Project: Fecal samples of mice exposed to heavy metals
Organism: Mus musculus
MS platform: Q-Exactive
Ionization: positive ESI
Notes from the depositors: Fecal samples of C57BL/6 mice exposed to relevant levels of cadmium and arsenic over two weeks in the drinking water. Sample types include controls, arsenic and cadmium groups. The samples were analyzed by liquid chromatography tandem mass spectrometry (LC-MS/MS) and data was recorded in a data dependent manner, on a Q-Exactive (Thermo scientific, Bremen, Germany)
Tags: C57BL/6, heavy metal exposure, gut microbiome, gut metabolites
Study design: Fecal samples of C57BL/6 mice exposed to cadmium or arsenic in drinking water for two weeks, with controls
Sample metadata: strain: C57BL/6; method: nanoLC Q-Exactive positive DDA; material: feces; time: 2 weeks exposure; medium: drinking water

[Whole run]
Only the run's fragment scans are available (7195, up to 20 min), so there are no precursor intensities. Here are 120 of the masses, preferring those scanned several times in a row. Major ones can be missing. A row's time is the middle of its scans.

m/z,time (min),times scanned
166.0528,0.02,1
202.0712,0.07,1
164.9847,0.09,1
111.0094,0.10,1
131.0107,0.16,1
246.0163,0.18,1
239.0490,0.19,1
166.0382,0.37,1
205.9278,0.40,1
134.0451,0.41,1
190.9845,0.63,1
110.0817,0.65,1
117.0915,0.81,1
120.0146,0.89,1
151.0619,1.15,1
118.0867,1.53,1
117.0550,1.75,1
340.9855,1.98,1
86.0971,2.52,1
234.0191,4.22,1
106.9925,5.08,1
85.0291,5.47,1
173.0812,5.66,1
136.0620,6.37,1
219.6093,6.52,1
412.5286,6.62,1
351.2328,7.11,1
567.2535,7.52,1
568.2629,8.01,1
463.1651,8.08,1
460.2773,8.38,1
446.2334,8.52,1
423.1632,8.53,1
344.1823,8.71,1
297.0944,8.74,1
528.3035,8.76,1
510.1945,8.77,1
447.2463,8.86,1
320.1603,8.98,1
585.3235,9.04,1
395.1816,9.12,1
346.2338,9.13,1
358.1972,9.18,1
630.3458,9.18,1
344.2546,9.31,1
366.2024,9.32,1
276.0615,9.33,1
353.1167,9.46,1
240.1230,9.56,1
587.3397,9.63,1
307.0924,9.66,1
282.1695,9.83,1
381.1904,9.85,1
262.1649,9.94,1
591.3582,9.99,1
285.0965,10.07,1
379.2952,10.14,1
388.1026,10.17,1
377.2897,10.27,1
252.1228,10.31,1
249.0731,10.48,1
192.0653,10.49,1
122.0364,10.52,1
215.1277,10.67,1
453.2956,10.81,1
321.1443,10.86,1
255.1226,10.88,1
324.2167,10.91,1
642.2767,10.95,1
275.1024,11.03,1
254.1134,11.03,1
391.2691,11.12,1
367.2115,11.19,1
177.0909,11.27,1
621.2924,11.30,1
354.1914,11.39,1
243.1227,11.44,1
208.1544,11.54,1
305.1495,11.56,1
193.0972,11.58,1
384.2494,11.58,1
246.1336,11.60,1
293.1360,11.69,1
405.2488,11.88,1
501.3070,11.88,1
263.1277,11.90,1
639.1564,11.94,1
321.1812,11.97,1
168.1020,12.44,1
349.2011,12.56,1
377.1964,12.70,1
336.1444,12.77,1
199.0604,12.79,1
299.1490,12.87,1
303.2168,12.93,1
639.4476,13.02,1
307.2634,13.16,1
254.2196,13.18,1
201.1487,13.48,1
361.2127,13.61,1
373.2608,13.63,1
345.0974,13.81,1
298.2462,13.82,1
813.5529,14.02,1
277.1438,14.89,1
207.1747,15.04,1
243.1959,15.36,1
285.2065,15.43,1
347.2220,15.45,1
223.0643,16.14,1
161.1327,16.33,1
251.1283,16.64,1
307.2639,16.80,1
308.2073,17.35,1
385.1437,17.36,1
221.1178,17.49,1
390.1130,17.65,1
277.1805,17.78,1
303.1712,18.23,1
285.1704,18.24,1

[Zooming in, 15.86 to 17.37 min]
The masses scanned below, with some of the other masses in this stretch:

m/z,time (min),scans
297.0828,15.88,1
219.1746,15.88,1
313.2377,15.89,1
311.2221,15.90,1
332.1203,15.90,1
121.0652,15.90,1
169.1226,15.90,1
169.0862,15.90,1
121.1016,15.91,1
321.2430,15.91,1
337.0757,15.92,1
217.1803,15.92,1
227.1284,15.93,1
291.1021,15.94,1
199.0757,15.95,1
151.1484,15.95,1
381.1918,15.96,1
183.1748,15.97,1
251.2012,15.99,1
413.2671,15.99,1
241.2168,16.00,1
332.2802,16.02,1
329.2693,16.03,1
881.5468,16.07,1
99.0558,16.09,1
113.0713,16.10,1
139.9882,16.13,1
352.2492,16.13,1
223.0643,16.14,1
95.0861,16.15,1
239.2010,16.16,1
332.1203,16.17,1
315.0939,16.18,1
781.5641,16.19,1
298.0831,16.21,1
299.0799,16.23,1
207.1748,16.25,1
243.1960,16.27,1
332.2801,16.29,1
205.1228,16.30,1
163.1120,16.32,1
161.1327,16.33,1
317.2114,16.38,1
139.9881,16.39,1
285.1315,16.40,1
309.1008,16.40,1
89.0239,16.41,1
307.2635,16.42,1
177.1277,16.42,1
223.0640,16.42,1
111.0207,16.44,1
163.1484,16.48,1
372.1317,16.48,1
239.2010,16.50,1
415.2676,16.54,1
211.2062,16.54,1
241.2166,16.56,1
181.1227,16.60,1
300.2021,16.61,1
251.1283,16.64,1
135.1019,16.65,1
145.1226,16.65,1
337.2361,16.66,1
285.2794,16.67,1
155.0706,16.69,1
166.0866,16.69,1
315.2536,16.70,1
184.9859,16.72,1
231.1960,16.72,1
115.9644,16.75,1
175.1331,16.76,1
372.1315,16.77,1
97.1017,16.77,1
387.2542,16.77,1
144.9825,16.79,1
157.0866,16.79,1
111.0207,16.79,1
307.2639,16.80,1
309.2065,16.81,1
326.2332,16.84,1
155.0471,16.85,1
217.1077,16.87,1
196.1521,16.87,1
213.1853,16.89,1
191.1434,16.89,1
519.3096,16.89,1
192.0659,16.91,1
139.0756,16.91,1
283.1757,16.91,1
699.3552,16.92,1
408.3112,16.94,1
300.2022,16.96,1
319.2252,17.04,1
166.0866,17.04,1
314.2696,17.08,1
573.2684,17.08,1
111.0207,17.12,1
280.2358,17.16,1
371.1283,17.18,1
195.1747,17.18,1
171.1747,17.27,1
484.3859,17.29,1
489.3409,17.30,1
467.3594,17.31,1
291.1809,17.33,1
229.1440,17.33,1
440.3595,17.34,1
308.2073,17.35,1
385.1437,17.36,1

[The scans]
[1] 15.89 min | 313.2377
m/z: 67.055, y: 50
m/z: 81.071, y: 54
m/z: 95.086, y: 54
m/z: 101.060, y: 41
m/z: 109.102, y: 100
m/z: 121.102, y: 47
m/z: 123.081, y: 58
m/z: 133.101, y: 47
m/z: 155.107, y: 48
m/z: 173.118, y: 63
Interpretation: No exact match. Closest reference: FA 18:2;O ([M+H]+ 297.2424), shifted by +15.9949 (+O). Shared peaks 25, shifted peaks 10. Likely C18H32O4, observed as [M+H]+. Most simply an extra oxygen (hydroxylated or oxidized form), position undetermined. The link is tentative.
Fragment ions: 155.107 C9H15O2+ loss of C9H18O2 | 133.101 C10H13+ | 123.081 C8H11O+ loss of C10H22O3 | 121.102 C9H13+ loss of C9H20O4 | 109.102 C8H13+ | 101.060 C5H9O2+ | 95.086 C7H11+ | 81.071 C6H9+ | 67.055 C5H7+

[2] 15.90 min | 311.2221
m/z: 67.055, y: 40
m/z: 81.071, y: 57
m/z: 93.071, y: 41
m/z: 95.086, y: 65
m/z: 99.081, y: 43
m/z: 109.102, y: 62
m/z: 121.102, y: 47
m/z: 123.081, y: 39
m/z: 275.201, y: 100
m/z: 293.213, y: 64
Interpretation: Composition C18H31O4+; not identified further.
Fragment ions: 293.213 C18H29O3+ loss of H2O | 275.201 C18H27O2+ loss of 2 H2O | 123.081 C8H11O+ loss of C10H20O3 | 121.102 C9H13+ loss of C9H18O4 | 109.102 C8H13+ | 99.081 C6H11O+ | 95.086 C7H11+ | 93.071 C7H9+ | 81.071 C6H9+ | 67.055 C5H7+

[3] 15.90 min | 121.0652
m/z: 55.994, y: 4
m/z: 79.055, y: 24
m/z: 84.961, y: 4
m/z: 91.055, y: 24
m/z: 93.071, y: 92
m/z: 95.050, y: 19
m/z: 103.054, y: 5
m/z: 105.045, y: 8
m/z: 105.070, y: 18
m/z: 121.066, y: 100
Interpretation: Composition C8H9O+; not identified further. Likely class: Benzene and substituted derivatives.
Fragment ions: 121.066 C8H9O+ precursor | 103.054 C8H7+ loss of H2O | 95.050 C6H7O+ loss of C2H2 | 93.071 C7H9+ loss of CO | 91.055 C7H7+ loss of CH2O | 79.055 C6H7+ loss of C2H2O

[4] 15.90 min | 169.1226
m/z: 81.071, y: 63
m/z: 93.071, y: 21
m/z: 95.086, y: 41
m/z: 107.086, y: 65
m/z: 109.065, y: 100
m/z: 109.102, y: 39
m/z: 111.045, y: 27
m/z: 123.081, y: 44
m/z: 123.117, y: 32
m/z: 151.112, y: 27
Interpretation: Composition C10H17O2+; not identified further.
Fragment ions: 151.112 C10H15O+ loss of H2O | 123.117 C9H15+ loss of CH2O2 | 123.081 C8H11O+ loss of C2H6O | 111.045 C6H7O2+ loss of C4H10 | 109.102 C8H13+ loss of C2H4O2 | 109.065 C7H9O+ loss of C3H8O | 107.086 C8H11+ loss of C2H6O2 | 95.086 C7H11+ loss of C3H6O2 | 93.071 C7H9+ loss of C3H8O2 | 81.071 C6H9+ loss of C4H8O2

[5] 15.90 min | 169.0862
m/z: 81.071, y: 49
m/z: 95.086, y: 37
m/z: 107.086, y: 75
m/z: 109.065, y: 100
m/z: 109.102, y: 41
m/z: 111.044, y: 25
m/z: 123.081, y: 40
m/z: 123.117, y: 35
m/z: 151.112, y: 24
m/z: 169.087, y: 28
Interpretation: Ion C9H13O3+, likely [M+H]+ of C9H12O3; structure open.
Fragment ions: 169.087 C9H13O3+ precursor | 123.081 C8H11O+ loss of CH2O2 | 111.044 C6H7O2+ loss of C3H6O | 109.065 C7H9O+ loss of C2H4O2 | 107.086 C8H11+ loss of CH2O3 | 95.086 C7H11+ loss of C2H2O3 | 81.071 C6H9+ loss of C3H4O3

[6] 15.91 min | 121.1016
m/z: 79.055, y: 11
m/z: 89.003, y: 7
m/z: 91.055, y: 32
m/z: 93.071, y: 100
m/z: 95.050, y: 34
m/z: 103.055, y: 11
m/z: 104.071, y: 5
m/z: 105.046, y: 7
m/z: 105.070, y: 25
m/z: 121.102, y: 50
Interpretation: Composition C9H13+; not identified further.
Fragment ions: 121.102 C9H13+ precursor | 105.070 C8H9+ loss of CH4 | 93.071 C7H9+ loss of C2H4 | 91.055 C7H7+ loss of C2H6 | 79.055 C6H7+ loss of C3H6
Structure candidates for C9H14O [M+H-H2O]+, most likely first: 0.06 2-methylocta-3,5,7-trien-2-ol, C=CC=CC=CC(C)(C)O | 0.06 nona-3,5,7-trien-2-ol, CC=CC=CC=CC(C)O | 0.04 2,6-dimethylhept-5-en-3-yn-2-ol, CC(C)=CC#CC(C)(C)O | 0.84 something else

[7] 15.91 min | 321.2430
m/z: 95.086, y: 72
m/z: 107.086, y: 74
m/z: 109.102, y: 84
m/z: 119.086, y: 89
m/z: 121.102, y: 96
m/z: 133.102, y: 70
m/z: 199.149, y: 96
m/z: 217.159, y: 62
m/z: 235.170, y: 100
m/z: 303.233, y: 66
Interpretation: Composition C20H33O3+; not identified further.
Fragment ions: 303.233 C20H31O2+ loss of H2O | 235.170 C15H23O2+ loss of C5H10O | 217.159 C15H21O+ loss of C5H12O2 | 133.102 C10H13+ loss of C10H20O3 | 121.102 C9H13+ | 119.086 C9H11+ | 109.102 C8H13+ | 107.086 C8H11+ | 95.086 C7H11+

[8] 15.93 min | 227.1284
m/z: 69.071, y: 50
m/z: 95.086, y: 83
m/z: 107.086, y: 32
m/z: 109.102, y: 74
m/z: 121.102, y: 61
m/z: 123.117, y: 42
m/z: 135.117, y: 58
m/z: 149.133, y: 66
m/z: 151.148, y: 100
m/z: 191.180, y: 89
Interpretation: Ion C12H19O4+, likely [M+H]+ of C12H18O4; structure open.
Fragment ions: 149.133 C11H17+ loss of CH2O4 | 135.117 C10H15+ loss of C2H4O4 | 123.117 C9H15+ loss of C3H4O4 | 121.102 C9H13+ loss of C3H6O4 | 109.102 C8H13+ loss of C4H6O4 | 107.086 C8H11+ loss of C4H8O4 | 95.086 C7H11+ loss of C5H8O4 | 69.071 C5H9+ loss of C7H10O4

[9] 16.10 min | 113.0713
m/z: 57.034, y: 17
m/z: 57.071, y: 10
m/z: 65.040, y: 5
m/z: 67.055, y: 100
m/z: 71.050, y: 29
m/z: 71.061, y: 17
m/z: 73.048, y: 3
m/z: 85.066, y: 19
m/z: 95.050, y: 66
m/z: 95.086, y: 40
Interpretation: Composition C5H9N2O+; not identified further.

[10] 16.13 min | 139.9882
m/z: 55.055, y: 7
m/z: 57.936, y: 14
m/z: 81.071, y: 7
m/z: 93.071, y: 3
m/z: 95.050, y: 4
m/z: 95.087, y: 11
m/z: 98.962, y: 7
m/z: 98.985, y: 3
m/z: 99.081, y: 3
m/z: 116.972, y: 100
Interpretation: Likely inorganic or metal-containing ion.

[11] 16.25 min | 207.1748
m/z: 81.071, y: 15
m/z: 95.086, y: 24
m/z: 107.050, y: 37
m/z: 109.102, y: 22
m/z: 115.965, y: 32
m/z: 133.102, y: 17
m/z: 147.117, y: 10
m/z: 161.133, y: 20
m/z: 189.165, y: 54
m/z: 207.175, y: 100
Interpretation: Ion C14H23O+, likely [M+H]+ of C14H22O; structure open.
Fragment ions: 207.175 C14H23O+ precursor | 189.165 C14H21+ loss of H2O | 161.133 C12H17+ loss of C2H6O | 147.117 C11H15+ loss of C3H8O | 133.102 C10H13+ loss of C4H10O | 109.102 C8H13+ loss of C6H10O | 107.050 C7H7O+ loss of C7H16 | 95.086 C7H11+ loss of C7H12O | 81.071 C6H9+ loss of C8H14O

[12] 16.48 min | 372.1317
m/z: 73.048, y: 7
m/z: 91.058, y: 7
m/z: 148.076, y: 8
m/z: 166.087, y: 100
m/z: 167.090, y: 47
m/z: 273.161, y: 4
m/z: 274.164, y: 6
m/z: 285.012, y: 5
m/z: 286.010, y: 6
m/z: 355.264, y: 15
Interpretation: Tentative formulas, best first: C17H26NO4S2+ 0.10.

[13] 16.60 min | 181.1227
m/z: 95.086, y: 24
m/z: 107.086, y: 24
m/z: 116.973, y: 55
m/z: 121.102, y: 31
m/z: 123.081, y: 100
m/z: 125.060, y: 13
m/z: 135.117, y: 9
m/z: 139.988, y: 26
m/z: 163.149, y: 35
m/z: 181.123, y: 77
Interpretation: Ion C11H17O2+, likely [M+H]+ of C11H16O2; structure open.
Fragment ions: 181.123 C11H17O2+ precursor | 135.117 C10H15+ loss of CH2O2 | 125.060 C7H9O2+ loss of C4H8 | 123.081 C8H11O+ loss of C3H6O | 121.102 C9H13+ loss of C2H4O2 | 107.086 C8H11+ loss of C3H6O2 | 95.086 C7H11+ loss of C4H6O2
Structure candidates for C11H16O2 [M+H]+, most likely first: 0.18 Dihydroactinidiolide, CC1(C)CCCC2(C)OC(=O)C=C12 | 0.82 something else

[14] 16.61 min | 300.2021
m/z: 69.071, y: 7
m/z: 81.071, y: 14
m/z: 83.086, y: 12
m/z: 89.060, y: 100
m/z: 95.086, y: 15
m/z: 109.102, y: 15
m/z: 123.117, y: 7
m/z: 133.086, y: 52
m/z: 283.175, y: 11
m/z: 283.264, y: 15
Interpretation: [M+NH4]+ of C12H26O7, probably Hexaethylene glycol, OCCOCCOCCOCCOCCOCCO.
Fragment ions: 283.175 C12H27O7+ loss of NH3 | 133.086 C6H13O3+ | 123.117 C9H15+ | 109.102 C8H13+ | 95.086 C7H11+ | 89.060 C4H9O2+ | 83.086 C6H11+ | 81.071 C6H9+ | 69.071 C5H9+
Structure candidates for C12H26O7 [M+NH4]+, most likely first: 0.89 Hexaethylene glycol, OCCOCCOCCOCCOCCOCCO | 0.11 something else

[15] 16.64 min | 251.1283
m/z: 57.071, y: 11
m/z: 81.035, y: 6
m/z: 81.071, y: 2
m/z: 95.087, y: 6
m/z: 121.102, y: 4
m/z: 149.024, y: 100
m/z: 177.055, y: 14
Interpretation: Ion C14H19O4+, likely [M+H]+ of C14H18O4; structure open. Likely class: Benzene and substituted derivatives.
Fragment ions: 177.055 C10H9O3+ loss of C4H10O | 149.024 C8H5O3+ loss of C6H14O | 95.087 C7H11+ loss of C7H8O4 | 81.035 C5H5O+ loss of C9H14O3 | 57.071 C4H9+ loss of C10H10O4
Structure candidates for C14H18O4 [M+H]+, most likely first: 0.07 2-O-butyl 1-O-ethyl benzene-1,2-dicarboxylate, CCCCOC(=O)c1ccccc1C(=O)OCC | 0.04 1-O-ethyl 2-O-(2-methylpropyl) benzene-1,2-dicarboxylate, CCOC(=O)c1ccccc1C(=O)OCC(C)C | 0.89 something else

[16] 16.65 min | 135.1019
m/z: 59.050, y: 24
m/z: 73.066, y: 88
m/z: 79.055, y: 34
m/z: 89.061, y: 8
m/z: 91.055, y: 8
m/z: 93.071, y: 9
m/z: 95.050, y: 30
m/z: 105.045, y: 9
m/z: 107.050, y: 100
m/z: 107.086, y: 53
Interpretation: Composition C6H15O3+; not identified further.

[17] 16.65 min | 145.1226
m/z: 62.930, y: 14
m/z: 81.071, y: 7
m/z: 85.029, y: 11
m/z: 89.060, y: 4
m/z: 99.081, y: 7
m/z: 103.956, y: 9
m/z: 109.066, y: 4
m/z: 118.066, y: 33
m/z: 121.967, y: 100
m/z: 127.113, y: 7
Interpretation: Ion C8H17O2+, likely [M+H]+ of C8H16O2; structure open. Much of the strong signal is not assigned to this ion.

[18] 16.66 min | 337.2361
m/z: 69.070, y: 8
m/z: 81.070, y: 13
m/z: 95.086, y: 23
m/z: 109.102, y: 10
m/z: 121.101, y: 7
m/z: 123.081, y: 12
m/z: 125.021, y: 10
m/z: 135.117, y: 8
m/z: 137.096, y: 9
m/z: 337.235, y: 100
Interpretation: Small ions: 135.117 C10H15+, 109.102 C8H13+, 95.086 C7H11+, 81.070 C6H9+, 69.070 C5H9+.

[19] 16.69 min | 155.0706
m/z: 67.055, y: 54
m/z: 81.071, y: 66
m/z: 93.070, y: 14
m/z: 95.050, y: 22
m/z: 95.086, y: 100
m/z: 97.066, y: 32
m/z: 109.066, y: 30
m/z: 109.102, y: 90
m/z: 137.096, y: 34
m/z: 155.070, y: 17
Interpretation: Ion C8H11O3+, likely [M+H]+ of C8H10O3; structure open.
Fragment ions: 155.070 C8H11O3+ precursor | 109.066 C7H9O+ loss of CH2O2 | 97.066 C6H9O+ loss of C2H2O2 | 95.050 C6H7O+ loss of C2H4O2 | 93.070 C7H9+ loss of CH2O3 | 81.071 C6H9+ loss of C2H2O3 | 67.055 C5H7+ loss of C3H4O3

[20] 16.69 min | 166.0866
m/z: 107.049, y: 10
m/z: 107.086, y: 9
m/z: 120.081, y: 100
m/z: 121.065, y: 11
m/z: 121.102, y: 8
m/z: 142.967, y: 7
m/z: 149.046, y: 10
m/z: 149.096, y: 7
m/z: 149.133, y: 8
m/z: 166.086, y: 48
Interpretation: Ion C9H12NO2+, likely [M+H]+ of C9H11NO2; structure open.
Fragment ions: 166.086 C9H12NO2+ precursor | 121.065 C8H9O+ loss of CH3NO | 120.081 C8H10N+ loss of CH2O2 | 107.086 C8H11+ loss of CHNO2 | 107.049 C7H7O+ loss of C2H5NO

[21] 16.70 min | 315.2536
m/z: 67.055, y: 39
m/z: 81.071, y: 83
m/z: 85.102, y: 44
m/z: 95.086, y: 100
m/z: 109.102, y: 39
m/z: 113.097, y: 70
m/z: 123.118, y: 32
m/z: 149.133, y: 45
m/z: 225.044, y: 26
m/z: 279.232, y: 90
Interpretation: Ion C18H35O4+, likely [M+H]+ of C18H34O4; structure open.
Fragment ions: 279.232 C18H31O2+ loss of 2 H2O | 149.133 C11H17+ | 123.118 C9H15+ loss of C9H20O4 | 113.097 C7H13O+ | 109.102 C8H13+ | 95.086 C7H11+ | 85.102 C6H13+ | 81.071 C6H9+ | 67.055 C5H7+

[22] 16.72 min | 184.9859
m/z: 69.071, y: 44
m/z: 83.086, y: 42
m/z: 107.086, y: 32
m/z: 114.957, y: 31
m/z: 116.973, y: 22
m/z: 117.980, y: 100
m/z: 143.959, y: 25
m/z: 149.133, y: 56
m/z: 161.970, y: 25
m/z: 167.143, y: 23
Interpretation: Unassigned.

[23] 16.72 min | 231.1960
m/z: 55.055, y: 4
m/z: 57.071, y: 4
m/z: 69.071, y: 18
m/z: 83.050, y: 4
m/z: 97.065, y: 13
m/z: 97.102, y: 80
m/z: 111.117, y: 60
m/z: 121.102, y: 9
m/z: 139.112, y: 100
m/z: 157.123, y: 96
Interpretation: Ion C13H27O3+, likely [M+H]+ of C13H26O3; structure open.
Fragment ions: 157.123 C9H17O2+ loss of C4H10O | 121.102 C9H13+ | 111.117 C8H15+ loss of C5H12O3 | 97.102 C7H13+ loss of C6H14O3 | 97.065 C6H9O+ | 69.071 C5H9+ loss of C8H18O3 | 57.071 C4H9+ loss of C9H18O3

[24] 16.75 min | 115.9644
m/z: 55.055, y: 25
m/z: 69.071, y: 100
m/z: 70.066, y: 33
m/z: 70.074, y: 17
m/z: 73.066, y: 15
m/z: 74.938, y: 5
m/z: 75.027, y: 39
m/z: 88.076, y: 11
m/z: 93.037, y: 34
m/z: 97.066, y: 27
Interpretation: No confident match or formula.

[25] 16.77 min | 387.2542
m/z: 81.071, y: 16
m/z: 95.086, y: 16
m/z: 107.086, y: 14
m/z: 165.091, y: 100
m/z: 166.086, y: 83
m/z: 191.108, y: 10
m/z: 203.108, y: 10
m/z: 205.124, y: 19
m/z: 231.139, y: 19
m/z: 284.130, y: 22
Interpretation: Ion C24H35O4+, likely [M+H]+ of C24H34O4; structure open. Likely class: Steroids and steroid derivatives. A better scan would help confirm this.
Fragment ions: 231.139 C15H19O2+ loss of C9H16O2 | 205.124 C13H17O2+ loss of C11H18O2 | 203.108 C13H15O2+ loss of C11H20O2 | 191.108 C12H15O2+ loss of C12H20O2 | 165.091 C10H13O2+ | 107.086 C8H11+ | 95.086 C7H11+ | 81.071 C6H9+

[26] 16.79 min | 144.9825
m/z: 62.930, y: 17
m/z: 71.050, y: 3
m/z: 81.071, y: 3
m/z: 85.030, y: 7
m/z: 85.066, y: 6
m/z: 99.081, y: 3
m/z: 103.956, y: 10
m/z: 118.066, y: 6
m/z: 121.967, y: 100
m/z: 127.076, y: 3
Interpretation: Ion formula probably C5H2N2NaS+. This spectrum alone may not be enough to confirm it. Much of the strong signal is not assigned to this ion.

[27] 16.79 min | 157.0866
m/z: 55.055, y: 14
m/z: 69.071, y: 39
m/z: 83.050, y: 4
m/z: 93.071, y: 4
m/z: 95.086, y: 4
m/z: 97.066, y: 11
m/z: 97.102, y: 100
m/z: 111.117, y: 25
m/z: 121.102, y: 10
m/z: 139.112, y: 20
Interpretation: Ion C8H13O3+, likely [M+H]+ of C8H12O3; structure open.
Fragment ions: 97.066 C6H9O+ loss of C2H4O2 | 95.086 C7H11+ loss of CH2O3 | 93.071 C7H9+ loss of CH2O2 + H2O | 83.050 C5H7O+ loss of C3H6O2 | 69.071 C5H9+ loss of C3H4O3 | 55.055 C4H7+ loss of C4H6O3

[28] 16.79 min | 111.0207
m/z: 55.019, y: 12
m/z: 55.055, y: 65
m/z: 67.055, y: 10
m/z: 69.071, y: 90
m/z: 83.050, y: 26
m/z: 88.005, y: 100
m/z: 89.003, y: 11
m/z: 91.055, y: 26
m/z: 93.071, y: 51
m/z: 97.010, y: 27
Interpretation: Small ions: 55.019 C3H3O+.

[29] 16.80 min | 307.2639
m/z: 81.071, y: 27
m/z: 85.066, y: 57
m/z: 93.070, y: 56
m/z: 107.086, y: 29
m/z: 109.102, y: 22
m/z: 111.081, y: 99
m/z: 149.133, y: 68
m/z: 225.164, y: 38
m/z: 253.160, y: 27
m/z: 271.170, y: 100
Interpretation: Composition C20H35O2+; not identified further.
Fragment ions: 149.133 C11H17+ loss of C9H18O2 | 111.081 C7H11O+ loss of C13H24O | 109.102 C8H13+ loss of C12H22O2 | 107.086 C8H11+ | 93.070 C7H9+ | 85.066 C5H9O+ | 81.071 C6H9+

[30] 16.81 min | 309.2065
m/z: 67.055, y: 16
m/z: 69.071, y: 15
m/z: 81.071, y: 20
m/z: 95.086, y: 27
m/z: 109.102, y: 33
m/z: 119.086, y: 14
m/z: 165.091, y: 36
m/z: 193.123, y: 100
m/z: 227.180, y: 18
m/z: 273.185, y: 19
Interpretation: A weak lead: FA 18:4;O2, C18H28O4, [M+H]+.
Fragment ions: 273.185 C18H25O2+ loss of 2 H2O | 227.180 C17H23+ | 193.123 C12H17O2+ loss of C6H12O2 | 165.091 C10H13O2+ loss of C8H16O2 | 119.086 C9H11+ loss of C9H18O4 | 109.102 C8H13+ | 95.086 C7H11+ | 81.071 C6H9+ | 69.071 C5H9+ | 67.055 C5H7+

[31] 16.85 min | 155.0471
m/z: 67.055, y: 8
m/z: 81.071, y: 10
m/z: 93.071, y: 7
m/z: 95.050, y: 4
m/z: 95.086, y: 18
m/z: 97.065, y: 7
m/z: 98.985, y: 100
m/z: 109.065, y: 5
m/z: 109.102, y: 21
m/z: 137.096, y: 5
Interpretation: Precursor loses C4H8 to 98.985. Small ions: 67.055 C5H7+. Tentative formulas, best first: C4H12O4P+ 0.28.

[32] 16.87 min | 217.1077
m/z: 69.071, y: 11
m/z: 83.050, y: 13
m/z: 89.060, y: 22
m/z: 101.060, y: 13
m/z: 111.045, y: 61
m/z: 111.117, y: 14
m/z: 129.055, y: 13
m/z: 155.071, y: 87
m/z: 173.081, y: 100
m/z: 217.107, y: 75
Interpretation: Tentatively Lactone G (AA-DEG), O=C1CCCCC(=O)OCCOCCO1 (C10H16O5, [M+H]+).
Fragment ions: 217.107 C10H17O5+ precursor | 173.081 C8H13O4+ loss of C2H4O | 155.071 C8H11O3+ loss of C2H6O2 | 129.055 C6H9O3+ loss of C4H8O2 | 111.117 C8H15+ loss of C2H2O5 | 111.045 C6H7O2+ loss of C4H10O3 | 101.060 C5H9O2+ loss of C5H8O3 | 89.060 C4H9O2+ loss of C6H8O3 | 83.050 C5H7O+ loss of C5H10O4 | 69.071 C5H9+ loss of C5H8O5
Structure candidates, most likely first: 0.66 Lactone G (AA-DEG), O=C1CCCCC(=O)OCCOCCO1 as [M+H]+ | 0.07 bis(2-hydroxyethyl) hexanedioate, O=C(CCCCC(=O)OCCO)OCCO as [M+H-H2O]+ | 0.06 6-[2-(2-hydroxyethoxy)ethoxy]-6-oxohexanoic acid, O=C(O)CCCCC(=O)OCCOCCO as [M+H-H2O]+ | 0.21 something else

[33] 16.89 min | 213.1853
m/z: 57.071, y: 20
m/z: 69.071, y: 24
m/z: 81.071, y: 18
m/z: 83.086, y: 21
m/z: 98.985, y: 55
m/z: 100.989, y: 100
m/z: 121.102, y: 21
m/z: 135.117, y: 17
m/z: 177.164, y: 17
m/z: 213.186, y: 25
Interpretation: Ion C13H25O2+, likely [M+H]+ of C13H24O2; structure open.
Fragment ions: 213.186 C13H25O2+ precursor | 177.164 C13H21+ loss of 2 H2O | 135.117 C10H15+ | 83.086 C6H11+ loss of C7H14O2 | 81.071 C6H9+ loss of C7H16O2 | 69.071 C5H9+ loss of C8H16O2 | 57.071 C4H9+ loss of C9H16O2

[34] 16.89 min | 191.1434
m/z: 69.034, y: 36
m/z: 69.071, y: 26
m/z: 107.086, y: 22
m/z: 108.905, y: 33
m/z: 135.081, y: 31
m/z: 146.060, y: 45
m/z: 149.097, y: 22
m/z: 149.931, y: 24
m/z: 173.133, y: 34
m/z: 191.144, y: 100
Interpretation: Ion C13H19O+, likely [M+H]+ of C13H18O; structure open.
Fragment ions: 191.144 C13H19O+ precursor | 173.133 C13H17+ loss of H2O | 149.097 C10H13O+ loss of C3H6 | 135.081 C9H11O+ loss of C4H8 | 107.086 C8H11+ loss of C5H8O | 69.071 C5H9+ loss of C8H10O | 69.034 C4H5O+ loss of C9H14
Structure candidates for C13H18O [M+H]+, most likely first: 0.17 Damascenone, CC=CC(=O)C1=C(C)C=CCC1(C)C | 0.14 4-[(E)-but-2-enylidene]-3,5,5-trimethylcyclohex-2-en-1-one, CC=CC=C1C(C)=CC(=O)CC1(C)C | 0.05 4,8,8a-trimethyl-1,4a,5,6-tetrahydronaphthalen-2-one, CC1=CC(=O)CC2(C)C(C)=CCCC12 | 0.64 something else

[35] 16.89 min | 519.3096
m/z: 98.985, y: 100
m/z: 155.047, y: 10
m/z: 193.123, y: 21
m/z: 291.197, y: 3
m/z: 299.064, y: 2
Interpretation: Ion formula probably C26H48O8P+.
Fragment ions: 193.123 C12H17O2+ | 155.047 C4H12O4P+ | 98.985 H4O4P+

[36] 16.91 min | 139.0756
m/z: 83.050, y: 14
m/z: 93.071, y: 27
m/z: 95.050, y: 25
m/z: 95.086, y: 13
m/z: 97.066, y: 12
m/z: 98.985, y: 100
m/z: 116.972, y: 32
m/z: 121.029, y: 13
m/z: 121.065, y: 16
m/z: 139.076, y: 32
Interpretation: Ion C8H11O2+, likely [M+H]+ of C8H10O2; structure open.

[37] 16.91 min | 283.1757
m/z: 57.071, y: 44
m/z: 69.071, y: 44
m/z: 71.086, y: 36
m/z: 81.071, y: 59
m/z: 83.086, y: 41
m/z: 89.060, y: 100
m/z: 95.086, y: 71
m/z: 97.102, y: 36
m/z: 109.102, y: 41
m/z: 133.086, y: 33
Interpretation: Ion C12H27O7+, likely [M+H]+ of C12H26O7; structure open.
Fragment ions: 133.086 C6H13O3+ loss of C6H14O4 | 109.102 C8H13+ | 97.102 C7H13+ | 95.086 C7H11+ | 89.060 C4H9O2+ loss of C8H18O5 | 83.086 C6H11+ | 81.071 C6H9+ | 71.086 C5H11+ | 69.071 C5H9+ | 57.071 C4H9+
Structure candidates for C12H26O7 [M+H]+, most likely first: 0.29 Hexaethylene glycol, OCCOCCOCCOCCOCCOCCO | 0.71 something else

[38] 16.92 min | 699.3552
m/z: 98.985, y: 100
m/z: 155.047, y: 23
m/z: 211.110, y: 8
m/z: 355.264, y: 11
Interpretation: Tentative formulas, best first: C33H56NaO14+ 0.23.

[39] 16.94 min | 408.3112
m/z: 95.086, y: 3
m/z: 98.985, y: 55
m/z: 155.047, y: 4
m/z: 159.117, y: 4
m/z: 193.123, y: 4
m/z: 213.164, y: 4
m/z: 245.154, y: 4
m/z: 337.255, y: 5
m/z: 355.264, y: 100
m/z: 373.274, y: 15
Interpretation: Ion C24H42NO4+, likely [M+NH4]+ of C24H38O4; structure open. Likely class: Steroids and steroid derivatives.
Fragment ions: 373.274 C24H37O3+ loss of H2O + NH3 | 355.264 C24H35O2+ loss of 2 H2O + NH3 | 337.255 C24H33O+ | 193.123 C12H17O2+
Structure candidates for C24H38O4 [M+NH4]+, most likely first: 0.39 7alpha-hydroxy-3-oxo-5beta-cholan-24-oate, CC(CCC(=O)O)C1CCC2C3C(O)CC4CC(=O)CCC4(C)C3CCC12C | 0.19 3a,7k-chenodeoxy-cholic-acid, CC(CCC(=O)O)C1CCC2C3C(=O)CC4CC(O)CCC4(C)C3CCC12C | 0.08 12alpha-hydroxy-3-oxo-5beta-cholan-24-oate, CC(CCC(=O)O)C1CCC2C3CCC4CC(=O)CCC4(C)C3CC(O)C12C | 0.04 12-Ketolithocholic acid, CC(CCC(=O)O)C1CCC2C3CCC4CC(O)CCC4(C)C3CC(=O)C12C | 0.30 something else

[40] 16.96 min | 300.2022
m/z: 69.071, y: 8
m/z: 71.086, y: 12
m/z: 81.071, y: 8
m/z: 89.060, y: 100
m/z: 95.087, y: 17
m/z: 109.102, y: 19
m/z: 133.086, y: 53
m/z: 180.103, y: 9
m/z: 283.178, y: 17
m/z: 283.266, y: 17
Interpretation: [M+NH4]+ of C12H26O7, probably Hexaethylene glycol, OCCOCCOCCOCCOCCOCCO. Likely class: Organooxygen compounds.
Fragment ions: 283.178 C12H27O7+ loss of NH3 | 133.086 C6H13O3+ | 109.102 C8H13+ | 95.087 C7H11+ | 89.060 C4H9O2+ | 81.071 C6H9+ | 71.086 C5H11+ | 69.071 C5H9+
Structure candidates for C12H26O7 [M+NH4]+, most likely first: 0.88 Hexaethylene glycol, OCCOCCOCCOCCOCCOCCO | 0.12 something else

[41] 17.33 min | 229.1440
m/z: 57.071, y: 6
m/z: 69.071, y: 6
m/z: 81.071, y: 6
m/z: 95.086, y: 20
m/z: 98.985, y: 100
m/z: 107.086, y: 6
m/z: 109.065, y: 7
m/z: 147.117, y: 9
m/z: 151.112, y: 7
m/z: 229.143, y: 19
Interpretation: Ion formula probably C12H21O4+. Much of the strong signal is not assigned to this ion.

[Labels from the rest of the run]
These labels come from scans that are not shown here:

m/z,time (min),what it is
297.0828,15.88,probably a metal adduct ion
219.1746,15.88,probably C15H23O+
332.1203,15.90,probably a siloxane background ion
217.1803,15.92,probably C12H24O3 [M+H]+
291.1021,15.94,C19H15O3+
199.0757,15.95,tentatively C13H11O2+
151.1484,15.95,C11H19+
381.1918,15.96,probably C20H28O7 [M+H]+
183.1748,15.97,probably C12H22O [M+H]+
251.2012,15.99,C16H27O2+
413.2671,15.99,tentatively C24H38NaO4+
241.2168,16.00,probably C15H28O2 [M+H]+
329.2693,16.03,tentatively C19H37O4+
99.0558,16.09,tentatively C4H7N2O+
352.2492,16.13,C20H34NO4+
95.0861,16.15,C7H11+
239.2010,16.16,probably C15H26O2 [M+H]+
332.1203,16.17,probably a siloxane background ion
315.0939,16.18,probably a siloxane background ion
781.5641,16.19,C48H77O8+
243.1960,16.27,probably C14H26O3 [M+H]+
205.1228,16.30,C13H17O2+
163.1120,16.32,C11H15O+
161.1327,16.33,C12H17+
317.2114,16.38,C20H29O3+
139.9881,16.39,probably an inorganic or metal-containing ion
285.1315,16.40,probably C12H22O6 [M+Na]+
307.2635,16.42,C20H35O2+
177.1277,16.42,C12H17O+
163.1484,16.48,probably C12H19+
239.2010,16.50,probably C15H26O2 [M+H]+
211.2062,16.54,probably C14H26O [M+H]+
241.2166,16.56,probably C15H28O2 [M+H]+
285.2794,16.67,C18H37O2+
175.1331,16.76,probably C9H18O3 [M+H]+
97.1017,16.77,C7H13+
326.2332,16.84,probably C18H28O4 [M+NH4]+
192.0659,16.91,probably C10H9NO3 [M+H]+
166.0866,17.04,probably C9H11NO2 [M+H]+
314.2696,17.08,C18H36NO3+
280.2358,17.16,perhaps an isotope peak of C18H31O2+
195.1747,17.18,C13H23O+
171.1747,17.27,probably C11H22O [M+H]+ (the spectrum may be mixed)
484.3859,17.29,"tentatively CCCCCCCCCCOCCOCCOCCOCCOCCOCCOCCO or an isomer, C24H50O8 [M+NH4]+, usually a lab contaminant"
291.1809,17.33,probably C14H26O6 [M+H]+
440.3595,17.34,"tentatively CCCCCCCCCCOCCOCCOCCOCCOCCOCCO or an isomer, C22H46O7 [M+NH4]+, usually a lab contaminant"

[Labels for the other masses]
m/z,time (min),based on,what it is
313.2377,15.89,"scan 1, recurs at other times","probably C18H32O4 [M+H]+ (perhaps background, or a peak's tail)"
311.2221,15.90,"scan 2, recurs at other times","C18H31O4+ (perhaps background, or a peak's tail)"
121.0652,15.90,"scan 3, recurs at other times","C8H9O+ (perhaps background, or a peak's tail)"
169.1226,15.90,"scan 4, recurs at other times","C10H17O2+ (perhaps background, or a peak's tail)"
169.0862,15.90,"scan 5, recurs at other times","probably C9H12O3 [M+H]+ (perhaps background, or a peak's tail)"
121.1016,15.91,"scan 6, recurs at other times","C9H13+ (perhaps background, or a peak's tail)"
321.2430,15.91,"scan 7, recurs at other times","C20H33O3+ (perhaps background, or a peak's tail)"
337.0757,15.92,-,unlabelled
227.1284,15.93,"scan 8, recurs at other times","probably C12H18O4 [M+H]+ (perhaps background, or a peak's tail)"
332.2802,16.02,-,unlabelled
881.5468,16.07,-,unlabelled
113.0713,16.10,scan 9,probably C5H9N2O+
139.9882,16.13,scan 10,probably an inorganic or metal-containing ion
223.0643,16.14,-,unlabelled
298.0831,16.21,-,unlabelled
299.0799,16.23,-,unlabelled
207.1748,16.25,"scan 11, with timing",probably [M+H-2H2O]+ of the molecule that gives 243.1960 (C14H26O3)
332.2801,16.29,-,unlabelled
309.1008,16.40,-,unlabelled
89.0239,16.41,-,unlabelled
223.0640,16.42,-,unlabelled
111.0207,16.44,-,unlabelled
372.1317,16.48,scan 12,unlabelled
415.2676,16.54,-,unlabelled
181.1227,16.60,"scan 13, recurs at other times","probably C11H16O2 [M+H]+ (perhaps background, or a peak's tail)"
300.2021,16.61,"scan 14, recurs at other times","likely Hexaethylene glycol, C12H26O7 [M+NH4]+, usually a lab contaminant (perhaps background, or a peak's tail)"
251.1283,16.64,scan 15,probably C14H18O4 [M+H]+
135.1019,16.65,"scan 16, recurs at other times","probably C6H15O3+ (perhaps background, or a peak's tail)"
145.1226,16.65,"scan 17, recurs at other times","probably C8H16O2 [M+H]+ (the spectrum may be mixed) (perhaps background, or a peak's tail)"
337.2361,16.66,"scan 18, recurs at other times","unlabelled (perhaps background, or a peak's tail)"
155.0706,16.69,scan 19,probably C8H10O3 [M+H]+
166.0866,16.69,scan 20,probably C9H11NO2 [M+H]+
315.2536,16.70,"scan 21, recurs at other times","probably C18H34O4 [M+H]+ (perhaps background, or a peak's tail)"
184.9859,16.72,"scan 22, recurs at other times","unlabelled (perhaps background, or a peak's tail)"
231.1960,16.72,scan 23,probably C13H26O3 [M+H]+
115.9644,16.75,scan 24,unlabelled
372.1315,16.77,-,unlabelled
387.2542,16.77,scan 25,probably C24H34O4 [M+H]+
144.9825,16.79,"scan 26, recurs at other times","tentatively C5H2N2NaS+ (the spectrum may be mixed) (perhaps background, or a peak's tail)"
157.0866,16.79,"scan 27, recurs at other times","probably C8H12O3 [M+H]+ (perhaps background, or a peak's tail)"
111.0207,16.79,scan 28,unlabelled
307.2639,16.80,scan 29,C20H35O2+
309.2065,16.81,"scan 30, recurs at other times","tentatively FA 18:4;O2, C18H28O4 [M+H]+ (perhaps background, or a peak's tail)"
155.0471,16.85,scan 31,unlabelled
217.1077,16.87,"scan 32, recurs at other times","tentatively Lactone G (AA-DEG), C10H16O5 [M+H]+, usually a lab contaminant (perhaps background, or a peak's tail)"
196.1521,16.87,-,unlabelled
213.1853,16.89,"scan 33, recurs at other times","probably C13H24O2 [M+H]+ (perhaps background, or a peak's tail)"
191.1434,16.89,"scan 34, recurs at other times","probably C13H18O [M+H]+ (perhaps background, or a peak's tail)"
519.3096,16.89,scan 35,tentatively C26H48O8P+
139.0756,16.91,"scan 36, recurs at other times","probably C8H10O2 [M+H]+ (perhaps background, or a peak's tail)"
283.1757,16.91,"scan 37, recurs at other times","probably C12H26O7 [M+H]+ (perhaps background, or a peak's tail)"
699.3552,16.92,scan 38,unlabelled
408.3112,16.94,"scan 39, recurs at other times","probably C24H38O4 [M+NH4]+ (perhaps background, or a peak's tail)"
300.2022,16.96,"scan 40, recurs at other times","likely Hexaethylene glycol, C12H26O7 [M+NH4]+, usually a lab contaminant (perhaps background, or a peak's tail)"
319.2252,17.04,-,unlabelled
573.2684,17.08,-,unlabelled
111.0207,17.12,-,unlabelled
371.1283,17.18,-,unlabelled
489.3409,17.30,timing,"probably [M+Na]+ of the molecule that gives 484.3859 (tentatively CCCCCCCCCCOCCOCCOCCOCCOCCOCCOCCO or an isomer), usually a lab contaminant"
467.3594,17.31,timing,"probably [M+H]+ of the molecule that gives 484.3859 (tentatively CCCCCCCCCCOCCOCCOCCOCCOCCOCCOCCO or an isomer), usually a lab contaminant"
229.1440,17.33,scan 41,tentatively C12H21O4+ (the spectrum may be mixed)
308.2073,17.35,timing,probably [M+NH4]+ of the molecule that gives 291.1809 (C14H26O6)
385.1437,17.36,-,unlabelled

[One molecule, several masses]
- At 16.27 min, 2 masses probably come from one molecule, C14H26O3: 243.1960 [M+H]+ and 207.1748 [M+H-2H2O]+.
- At 17.29 min, 3 masses probably come from one molecule, tentatively CCCCCCCCCCOCCOCCOCCOCCOCCOCCOCCO or an isomer (C24H50O8), usually a lab contaminant: 484.3859 [M+NH4]+, 467.3594 [M+H]+ and 489.3409 [M+Na]+.
- At 17.33 min, 2 masses probably come from one molecule, C14H26O6: 291.1809 [M+H]+ and 308.2073 [M+NH4]+.